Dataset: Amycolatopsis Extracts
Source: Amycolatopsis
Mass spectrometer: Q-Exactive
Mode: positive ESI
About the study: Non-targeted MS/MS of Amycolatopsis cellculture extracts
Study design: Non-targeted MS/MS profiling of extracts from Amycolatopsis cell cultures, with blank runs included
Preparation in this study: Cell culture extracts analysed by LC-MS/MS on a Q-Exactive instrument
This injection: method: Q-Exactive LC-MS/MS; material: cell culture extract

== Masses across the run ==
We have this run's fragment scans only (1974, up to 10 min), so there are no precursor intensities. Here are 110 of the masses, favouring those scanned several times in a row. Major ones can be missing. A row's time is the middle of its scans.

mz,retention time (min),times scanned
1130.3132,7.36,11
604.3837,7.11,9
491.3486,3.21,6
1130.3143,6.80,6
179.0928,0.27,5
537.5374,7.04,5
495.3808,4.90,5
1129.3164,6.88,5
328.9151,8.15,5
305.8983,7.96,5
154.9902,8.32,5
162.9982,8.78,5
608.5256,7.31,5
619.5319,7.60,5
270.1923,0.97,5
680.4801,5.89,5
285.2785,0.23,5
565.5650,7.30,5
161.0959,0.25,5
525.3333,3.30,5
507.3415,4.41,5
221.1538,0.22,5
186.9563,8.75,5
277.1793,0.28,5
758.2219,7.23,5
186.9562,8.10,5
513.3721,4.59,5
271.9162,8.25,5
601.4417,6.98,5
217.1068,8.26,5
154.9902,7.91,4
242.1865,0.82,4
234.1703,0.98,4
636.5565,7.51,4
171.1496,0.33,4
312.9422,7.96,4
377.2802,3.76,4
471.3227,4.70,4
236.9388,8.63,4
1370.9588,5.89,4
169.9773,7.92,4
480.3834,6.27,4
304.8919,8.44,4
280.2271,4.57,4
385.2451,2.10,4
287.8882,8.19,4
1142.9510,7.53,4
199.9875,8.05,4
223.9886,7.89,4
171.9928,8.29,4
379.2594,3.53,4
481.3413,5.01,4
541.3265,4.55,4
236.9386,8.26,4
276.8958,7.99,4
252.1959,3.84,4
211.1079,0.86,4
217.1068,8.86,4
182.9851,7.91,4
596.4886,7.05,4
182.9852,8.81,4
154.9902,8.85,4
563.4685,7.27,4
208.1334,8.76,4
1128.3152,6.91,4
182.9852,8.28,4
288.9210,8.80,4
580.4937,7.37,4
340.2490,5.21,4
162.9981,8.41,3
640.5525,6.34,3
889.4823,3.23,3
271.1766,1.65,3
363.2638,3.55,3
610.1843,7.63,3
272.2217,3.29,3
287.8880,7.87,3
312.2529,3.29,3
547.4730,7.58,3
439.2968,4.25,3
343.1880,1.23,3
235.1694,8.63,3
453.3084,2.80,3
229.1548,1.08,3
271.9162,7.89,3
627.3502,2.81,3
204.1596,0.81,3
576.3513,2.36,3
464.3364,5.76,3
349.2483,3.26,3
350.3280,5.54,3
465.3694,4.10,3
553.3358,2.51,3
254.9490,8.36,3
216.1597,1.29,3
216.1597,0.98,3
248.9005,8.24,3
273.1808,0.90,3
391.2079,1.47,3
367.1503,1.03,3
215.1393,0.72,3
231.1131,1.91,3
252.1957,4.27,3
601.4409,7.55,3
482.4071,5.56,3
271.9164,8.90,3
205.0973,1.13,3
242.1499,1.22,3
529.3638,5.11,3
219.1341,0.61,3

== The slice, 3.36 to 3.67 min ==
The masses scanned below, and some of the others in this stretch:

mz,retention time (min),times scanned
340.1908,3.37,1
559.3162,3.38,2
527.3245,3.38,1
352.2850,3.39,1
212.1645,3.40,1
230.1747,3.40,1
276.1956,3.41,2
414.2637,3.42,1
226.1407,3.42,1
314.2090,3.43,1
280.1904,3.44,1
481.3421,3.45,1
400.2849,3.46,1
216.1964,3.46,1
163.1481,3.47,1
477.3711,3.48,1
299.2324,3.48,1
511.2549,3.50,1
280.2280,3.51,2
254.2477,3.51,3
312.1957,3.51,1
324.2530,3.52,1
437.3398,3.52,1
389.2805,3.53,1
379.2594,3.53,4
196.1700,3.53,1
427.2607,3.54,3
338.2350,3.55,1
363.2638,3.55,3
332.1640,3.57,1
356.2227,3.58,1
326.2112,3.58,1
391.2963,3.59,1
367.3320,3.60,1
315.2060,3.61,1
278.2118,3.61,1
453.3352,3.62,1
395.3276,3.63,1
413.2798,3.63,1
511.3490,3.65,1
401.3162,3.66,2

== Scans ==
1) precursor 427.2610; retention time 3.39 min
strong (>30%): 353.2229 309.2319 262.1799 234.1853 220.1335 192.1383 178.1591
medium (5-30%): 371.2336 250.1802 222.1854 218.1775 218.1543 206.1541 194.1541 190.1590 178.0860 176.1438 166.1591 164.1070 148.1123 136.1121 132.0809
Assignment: Tentative composition C25H35N2O4+. Confidence 0.58.
Annotated peaks: m/z 132.0809 C9H10N+; m/z 136.1121 C9H14N+; m/z 148.1123 C10H14N+; m/z 164.1070 C10H14NO+; m/z 166.1591 C11H20N+; m/z 176.1438 C12H18N+; m/z 178.0860 C10H12NO2+; m/z 178.1591 C12H20N+; m/z 190.1590 C13H20N+; m/z 192.1383 C12H18NO+; m/z 194.1541 C12H20NO+; m/z 206.1541 C13H20NO+; m/z 218.1543 C14H20NO+; m/z 220.1335 C13H18NO2+; m/z 222.1854 C14H24NO+; m/z 234.1853 C15H24NO+; m/z 250.1802 C15H24NO2+; m/z 262.1799 C16H24NO2+; m/z 309.2319 C21H29N2+; m/z 353.2229 C22H29N2O2+; m/z 371.2336 C22H31N2O3+

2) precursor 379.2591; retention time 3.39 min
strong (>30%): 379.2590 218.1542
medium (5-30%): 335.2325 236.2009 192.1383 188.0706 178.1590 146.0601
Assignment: Tentative composition C21H35N2O4+. Confidence 0.81.
Annotated peaks: m/z 146.0601 C9H8NO+; m/z 178.1590 C12H20N+; m/z 188.0706 C11H10NO2+; m/z 192.1383 C12H18NO+; m/z 218.1542 C14H20NO+; m/z 236.2009 C15H26NO+; m/z 335.2325 C19H31N2O3+; m/z 379.2590 precursor

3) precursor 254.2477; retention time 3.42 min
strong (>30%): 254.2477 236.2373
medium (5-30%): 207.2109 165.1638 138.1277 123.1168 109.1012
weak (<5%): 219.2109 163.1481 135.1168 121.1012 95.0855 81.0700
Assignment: Composition C16H32NO+; not identified further. Confidence 1.00.
Annotated peaks: m/z 95.0855 C7H11+; m/z 109.1012 C8H13+; m/z 123.1168 C9H15+; m/z 138.1277 C9H16N+; m/z 165.1638 C12H21+; m/z 207.2109 C15H27+; m/z 219.2109 C16H27+; m/z 236.2373 C16H30N+; m/z 254.2477 precursor

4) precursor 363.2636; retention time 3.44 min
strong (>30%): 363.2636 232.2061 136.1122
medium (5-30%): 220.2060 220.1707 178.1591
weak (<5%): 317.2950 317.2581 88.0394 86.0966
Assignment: Tentative composition C21H35N2O3+. Confidence 0.88. Class: Carboxylic acids and derivatives.
Annotated peaks: m/z 88.0394 C3H6NO2+; m/z 136.1122 C9H14N+; m/z 178.1591 C12H20N+; m/z 220.1707 C14H22NO+; m/z 220.2060 C15H26N+; m/z 232.2061 C16H26N+; m/z 363.2636 precursor

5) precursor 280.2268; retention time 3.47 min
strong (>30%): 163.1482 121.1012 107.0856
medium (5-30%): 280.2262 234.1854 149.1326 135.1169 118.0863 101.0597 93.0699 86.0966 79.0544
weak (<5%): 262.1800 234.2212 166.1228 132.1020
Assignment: Composition C17H30NO2+; not identified further. Confidence 1.00.
Annotated peaks: m/z 79.0544 C6H7+; m/z 86.0966 C5H12N+; m/z 93.0699 C7H9+; m/z 101.0597 C5H9O2+; m/z 107.0856 C8H11+; m/z 118.0863 C5H12NO2+; m/z 121.1012 C9H13+; m/z 132.1020 C6H14NO2+; m/z 135.1169 C10H15+; m/z 149.1326 C11H17+; m/z 163.1482 C12H19+; m/z 166.1228 C10H16NO+; m/z 234.1854 C15H24NO+; m/z 280.2262 precursor

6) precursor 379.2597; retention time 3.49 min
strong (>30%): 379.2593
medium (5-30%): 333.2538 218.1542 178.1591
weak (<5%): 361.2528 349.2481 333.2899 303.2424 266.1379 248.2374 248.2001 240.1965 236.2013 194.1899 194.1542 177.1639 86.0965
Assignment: C21H35N2O4+; most likely C21H34N2O4 as [M+H]+. No structure assigned. Confidence 0.71.
Annotated peaks: m/z 86.0965 C5H12N+; m/z 177.1639 C13H21+; m/z 178.1591 C12H20N+; m/z 218.1542 C14H20NO+; m/z 236.2013 C15H26NO+; m/z 248.2374 C17H30N+; m/z 333.2538 C20H33N2O2+; m/z 349.2481 C20H33N2O3+; m/z 379.2593 precursor

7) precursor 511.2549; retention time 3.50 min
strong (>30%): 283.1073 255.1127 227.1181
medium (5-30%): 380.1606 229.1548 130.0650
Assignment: C27H35N4O6+; most likely C27H34N4O6 as [M+H]+. No structure assigned. Confidence 0.95.
Annotated peaks: m/z 130.0650 C9H8N+; m/z 227.1181 C14H15N2O+; m/z 229.1548 C11H21N2O3+; m/z 255.1127 C15H15N2O2+; m/z 283.1073 C16H15N2O3+; m/z 380.1606 C21H22N3O4+

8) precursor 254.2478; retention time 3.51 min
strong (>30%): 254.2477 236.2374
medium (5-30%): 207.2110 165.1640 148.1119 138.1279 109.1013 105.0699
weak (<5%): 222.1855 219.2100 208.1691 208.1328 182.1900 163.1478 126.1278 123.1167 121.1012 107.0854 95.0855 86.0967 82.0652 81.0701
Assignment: Composition C16H32NO+; not identified further. Confidence 1.00.
Annotated peaks: m/z 81.0701 C6H9+; m/z 95.0855 C7H11+; m/z 105.0699 C8H9+; m/z 109.1013 C8H13+; m/z 121.1012 C9H13+; m/z 123.1167 C9H15+; m/z 138.1279 C9H16N+; m/z 165.1640 C12H21+; m/z 182.1900 C12H24N+; m/z 207.2110 C15H27+; m/z 219.2100 C16H27+; m/z 236.2374 C16H30N+; m/z 254.2477 precursor

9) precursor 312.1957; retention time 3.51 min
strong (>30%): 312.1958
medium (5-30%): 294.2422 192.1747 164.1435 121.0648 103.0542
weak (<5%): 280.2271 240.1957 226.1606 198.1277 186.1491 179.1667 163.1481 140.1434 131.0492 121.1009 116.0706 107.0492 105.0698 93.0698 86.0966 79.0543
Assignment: Composition C20H26NO2+; not identified further. Confidence 1.00.
Annotated peaks: m/z 79.0543 C6H7+; m/z 86.0966 C5H12N+; m/z 93.0698 C7H9+; m/z 103.0542 C8H7+; m/z 105.0698 C8H9+; m/z 107.0492 C7H7O+; m/z 116.0706 C5H10NO2+; m/z 121.0648 C8H9O+; m/z 121.1009 C9H13+; m/z 131.0492 C9H7O+; m/z 140.1434 C9H18N+; m/z 163.1481 C12H19+; m/z 164.1435 C11H18N+; m/z 186.1491 C10H20NO2+; m/z 192.1747 C13H22N+; m/z 198.1277 C14H16N+; m/z 312.1958 precursor

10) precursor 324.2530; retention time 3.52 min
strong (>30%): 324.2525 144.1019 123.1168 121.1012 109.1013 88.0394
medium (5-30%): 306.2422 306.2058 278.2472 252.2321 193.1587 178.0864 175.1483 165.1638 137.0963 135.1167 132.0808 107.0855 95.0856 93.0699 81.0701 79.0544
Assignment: C19H34NO3+; most likely C19H33NO3 as [M+H]+. No structure assigned. Confidence 0.84.
Annotated peaks: m/z 79.0544 C6H7+; m/z 81.0701 C6H9+; m/z 88.0394 C3H6NO2+; m/z 93.0699 C7H9+; m/z 95.0856 C7H11+; m/z 107.0855 C8H11+; m/z 109.1013 C8H13+; m/z 121.1012 C9H13+; m/z 123.1168 C9H15+; m/z 132.0808 C9H10N+; m/z 135.1167 C10H15+; m/z 137.0963 C9H13O+; m/z 144.1019 C7H14NO2+; m/z 165.1638 C12H21+; m/z 175.1483 C13H19+; m/z 178.0864 C10H12NO2+; m/z 193.1587 C13H21O+; m/z 252.2321 C16H30NO+; m/z 278.2472 C18H32NO+; m/z 306.2422 C19H32NO2+; m/z 324.2525 precursor

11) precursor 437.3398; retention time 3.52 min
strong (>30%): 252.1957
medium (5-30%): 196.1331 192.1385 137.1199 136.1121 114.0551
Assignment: Small ions: 136.1121 C9H14N+, 114.0551 C5H8NO2+. Candidate ion formulas, none certain: C25H45N2O4+ 0.19.

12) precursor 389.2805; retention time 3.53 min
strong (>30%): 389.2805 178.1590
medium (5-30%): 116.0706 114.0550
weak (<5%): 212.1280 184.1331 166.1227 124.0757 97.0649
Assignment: Tentative composition C23H37N2O3+. Confidence 0.80.
Annotated peaks: m/z 97.0649 C6H9O+; m/z 114.0550 C5H8NO2+; m/z 116.0706 C5H10NO2+; m/z 124.0757 C7H10NO+; m/z 166.1227 C10H16NO+; m/z 178.1590 C12H20N+; m/z 212.1280 C11H18NO3+; m/z 389.2805 precursor

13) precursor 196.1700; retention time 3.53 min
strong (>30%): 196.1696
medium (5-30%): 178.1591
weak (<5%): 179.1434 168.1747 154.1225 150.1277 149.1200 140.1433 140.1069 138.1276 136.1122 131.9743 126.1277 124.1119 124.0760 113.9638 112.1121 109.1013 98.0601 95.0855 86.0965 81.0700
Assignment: Composition C12H22NO+; not identified further. Confidence 0.98.
Annotated peaks: m/z 81.0700 C6H9+; m/z 86.0965 C5H12N+; m/z 95.0855 C7H11+; m/z 98.0601 C5H8NO+; m/z 109.1013 C8H13+; m/z 112.1121 C7H14N+; m/z 124.0760 C7H10NO+; m/z 124.1119 C8H14N+; m/z 126.1277 C8H16N+; m/z 136.1122 C9H14N+; m/z 138.1276 C9H16N+; m/z 140.1069 C8H14NO+; m/z 140.1433 C9H18N+; m/z 149.1200 C10H15N+•; m/z 150.1277 C10H16N+; m/z 154.1225 C9H16NO+; m/z 168.1747 C11H22N+; m/z 178.1591 C12H20N+; m/z 179.1434 C12H19O+; m/z 196.1696 precursor

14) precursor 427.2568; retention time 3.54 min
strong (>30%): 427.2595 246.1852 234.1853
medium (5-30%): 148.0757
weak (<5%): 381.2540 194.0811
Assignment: C25H35N2O4+; most likely C25H34N2O4 as [M+H]+. No structure assigned. Confidence 0.73. Class: Carboxylic acids and derivatives.
Annotated peaks: m/z 148.0757 C9H10NO+; m/z 234.1853 C15H24NO+; m/z 246.1852 C16H24NO+; m/z 427.2595 precursor

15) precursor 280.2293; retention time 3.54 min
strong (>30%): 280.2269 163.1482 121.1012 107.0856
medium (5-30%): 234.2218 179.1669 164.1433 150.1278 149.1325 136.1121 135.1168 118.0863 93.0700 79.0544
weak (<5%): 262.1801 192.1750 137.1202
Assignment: Composition C17H30NO2+; not identified further. Confidence 1.00. Class: Carboxylic acids and derivatives.
Annotated peaks: m/z 79.0544 C6H7+; m/z 93.0700 C7H9+; m/z 107.0856 C8H11+; m/z 118.0863 C5H12NO2+; m/z 121.1012 C9H13+; m/z 135.1168 C10H15+; m/z 136.1121 C9H14N+; m/z 149.1325 C11H17+; m/z 150.1278 C10H16N+; m/z 163.1482 C12H19+; m/z 164.1433 C11H18N+; m/z 234.2218 C16H28N+; m/z 280.2269 precursor

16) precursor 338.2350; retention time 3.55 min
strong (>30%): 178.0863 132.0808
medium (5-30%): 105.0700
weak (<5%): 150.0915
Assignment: Small ions: 132.0808 C9H10N+, 105.0700 C8H9+. Candidate ion formulas, none certain: C16H36NO4S+ 0.12.

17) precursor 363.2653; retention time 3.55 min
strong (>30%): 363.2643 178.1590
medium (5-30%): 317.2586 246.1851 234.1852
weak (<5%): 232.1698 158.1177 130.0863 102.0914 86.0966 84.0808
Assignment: C21H35N2O3+; most likely C21H34N2O3 as [M+H]+. No structure assigned. Confidence 0.92. Class: Carboxylic acids and derivatives.
Annotated peaks: m/z 86.0966 C5H12N+; m/z 130.0863 C6H12NO2+; m/z 178.1590 C12H20N+; m/z 232.1698 C15H22NO+; m/z 234.1852 C15H24NO+; m/z 246.1851 C16H24NO+; m/z 317.2586 C20H33N2O+; m/z 363.2643 precursor

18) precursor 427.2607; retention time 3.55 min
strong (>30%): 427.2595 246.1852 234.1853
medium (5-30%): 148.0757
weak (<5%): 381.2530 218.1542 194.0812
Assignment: C25H35N2O4+; most likely C25H34N2O4 as [M+H]+. No structure assigned. Confidence 0.73. Class: Carboxylic acids and derivatives.
Annotated peaks: m/z 148.0757 C9H10NO+; m/z 194.0812 C10H12NO3+; m/z 234.1853 C15H24NO+; m/z 246.1852 C16H24NO+; m/z 427.2595 precursor

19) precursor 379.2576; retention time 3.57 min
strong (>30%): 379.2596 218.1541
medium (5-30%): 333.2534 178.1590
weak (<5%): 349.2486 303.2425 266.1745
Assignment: C21H35N2O4+; most likely C21H34N2O4 as [M+H]+. No structure assigned. Confidence 0.73.
Annotated peaks: m/z 178.1590 C12H20N+; m/z 218.1541 C14H20NO+; m/z 333.2534 C20H33N2O2+; m/z 349.2486 C20H33N2O3+; m/z 379.2596 precursor

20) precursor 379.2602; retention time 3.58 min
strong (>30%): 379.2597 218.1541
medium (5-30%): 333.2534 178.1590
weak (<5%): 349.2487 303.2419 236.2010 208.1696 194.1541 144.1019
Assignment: C21H35N2O4+; most likely C21H34N2O4 as [M+H]+. No structure assigned. Confidence 0.73.
Annotated peaks: m/z 144.1019 C7H14NO2+; m/z 178.1590 C12H20N+; m/z 194.1541 C12H20NO+; m/z 208.1696 C13H22NO+; m/z 218.1541 C14H20NO+; m/z 333.2534 C20H33N2O2+; m/z 349.2487 C20H33N2O3+; m/z 379.2597 precursor

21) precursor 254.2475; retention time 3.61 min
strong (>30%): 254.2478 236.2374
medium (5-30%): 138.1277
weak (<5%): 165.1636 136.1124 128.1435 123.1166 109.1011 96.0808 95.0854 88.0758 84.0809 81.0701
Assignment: Composition C16H32NO+; not identified further. Confidence 1.00.
Annotated peaks: m/z 88.0758 C4H10NO+; m/z 96.0808 C6H10N+; m/z 109.1011 C8H13+; m/z 123.1166 C9H15+; m/z 128.1435 C8H18N+; m/z 138.1277 C9H16N+; m/z 165.1636 C12H21+; m/z 236.2374 C16H30N+; m/z 254.2478 precursor

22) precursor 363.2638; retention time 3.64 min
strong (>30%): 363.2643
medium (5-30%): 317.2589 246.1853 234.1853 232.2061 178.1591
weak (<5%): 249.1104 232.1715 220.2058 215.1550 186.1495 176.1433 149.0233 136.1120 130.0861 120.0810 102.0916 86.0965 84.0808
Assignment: C21H35N2O3+; most likely C21H34N2O3 as [M+H]+. No structure assigned. Confidence 0.91. Class: Carboxylic acids and derivatives.
Annotated peaks: m/z 102.0916 C5H12NO+; m/z 120.0810 C8H10N+; m/z 130.0861 C6H12NO2+; m/z 149.0233 C8H5O3+; m/z 176.1433 C12H18N+; m/z 178.1591 C12H20N+; m/z 186.1495 C10H20NO2+; m/z 215.1550 C14H19N2+; m/z 232.2061 C16H26N+; m/z 234.1853 C15H24NO+; m/z 246.1853 C16H24NO+; m/z 317.2589 C20H33N2O+; m/z 363.2643 precursor

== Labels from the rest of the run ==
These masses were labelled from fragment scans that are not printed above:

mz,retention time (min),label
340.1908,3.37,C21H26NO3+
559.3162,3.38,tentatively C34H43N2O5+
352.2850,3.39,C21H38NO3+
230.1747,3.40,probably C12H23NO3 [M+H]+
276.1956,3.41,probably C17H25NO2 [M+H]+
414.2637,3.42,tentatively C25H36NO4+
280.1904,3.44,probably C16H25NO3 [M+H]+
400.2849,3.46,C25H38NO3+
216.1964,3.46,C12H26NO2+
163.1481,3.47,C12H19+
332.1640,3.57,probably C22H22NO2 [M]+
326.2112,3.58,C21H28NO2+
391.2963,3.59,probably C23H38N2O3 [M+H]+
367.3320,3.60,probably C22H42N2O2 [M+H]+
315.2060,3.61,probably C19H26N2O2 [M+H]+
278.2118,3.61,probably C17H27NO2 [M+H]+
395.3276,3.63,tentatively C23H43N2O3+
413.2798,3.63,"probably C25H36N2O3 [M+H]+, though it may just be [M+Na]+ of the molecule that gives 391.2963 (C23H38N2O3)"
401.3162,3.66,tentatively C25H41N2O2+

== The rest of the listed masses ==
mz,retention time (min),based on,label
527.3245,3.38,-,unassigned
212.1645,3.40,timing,probably [M+H-H2O]+ of the molecule that gives 230.1747 (C12H23NO3)
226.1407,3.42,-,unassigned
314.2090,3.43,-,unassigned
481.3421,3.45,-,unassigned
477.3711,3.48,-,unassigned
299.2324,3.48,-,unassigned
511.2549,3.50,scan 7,probably C27H34N4O6 [M+H]+
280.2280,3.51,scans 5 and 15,C17H30NO2+
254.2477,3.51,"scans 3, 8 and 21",C16H32NO+
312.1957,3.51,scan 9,C20H26NO2+
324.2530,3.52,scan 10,probably C19H33NO3 [M+H]+
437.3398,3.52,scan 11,unassigned
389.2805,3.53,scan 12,tentatively C23H37N2O3+
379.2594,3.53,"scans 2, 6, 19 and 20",probably C21H34N2O4 [M+H]+
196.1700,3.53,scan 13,C12H22NO+
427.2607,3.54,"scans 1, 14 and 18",probably C25H34N2O4 [M+H]+
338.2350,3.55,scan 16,unassigned
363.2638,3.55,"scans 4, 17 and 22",probably C21H34N2O3 [M+H]+
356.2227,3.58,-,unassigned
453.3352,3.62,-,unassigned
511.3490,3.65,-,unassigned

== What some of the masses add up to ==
- At 3.40 min, 2 masses probably come from one molecule, C12H23NO3: 230.1747 [M+H]+ and 212.1645 [M+H-H2O]+.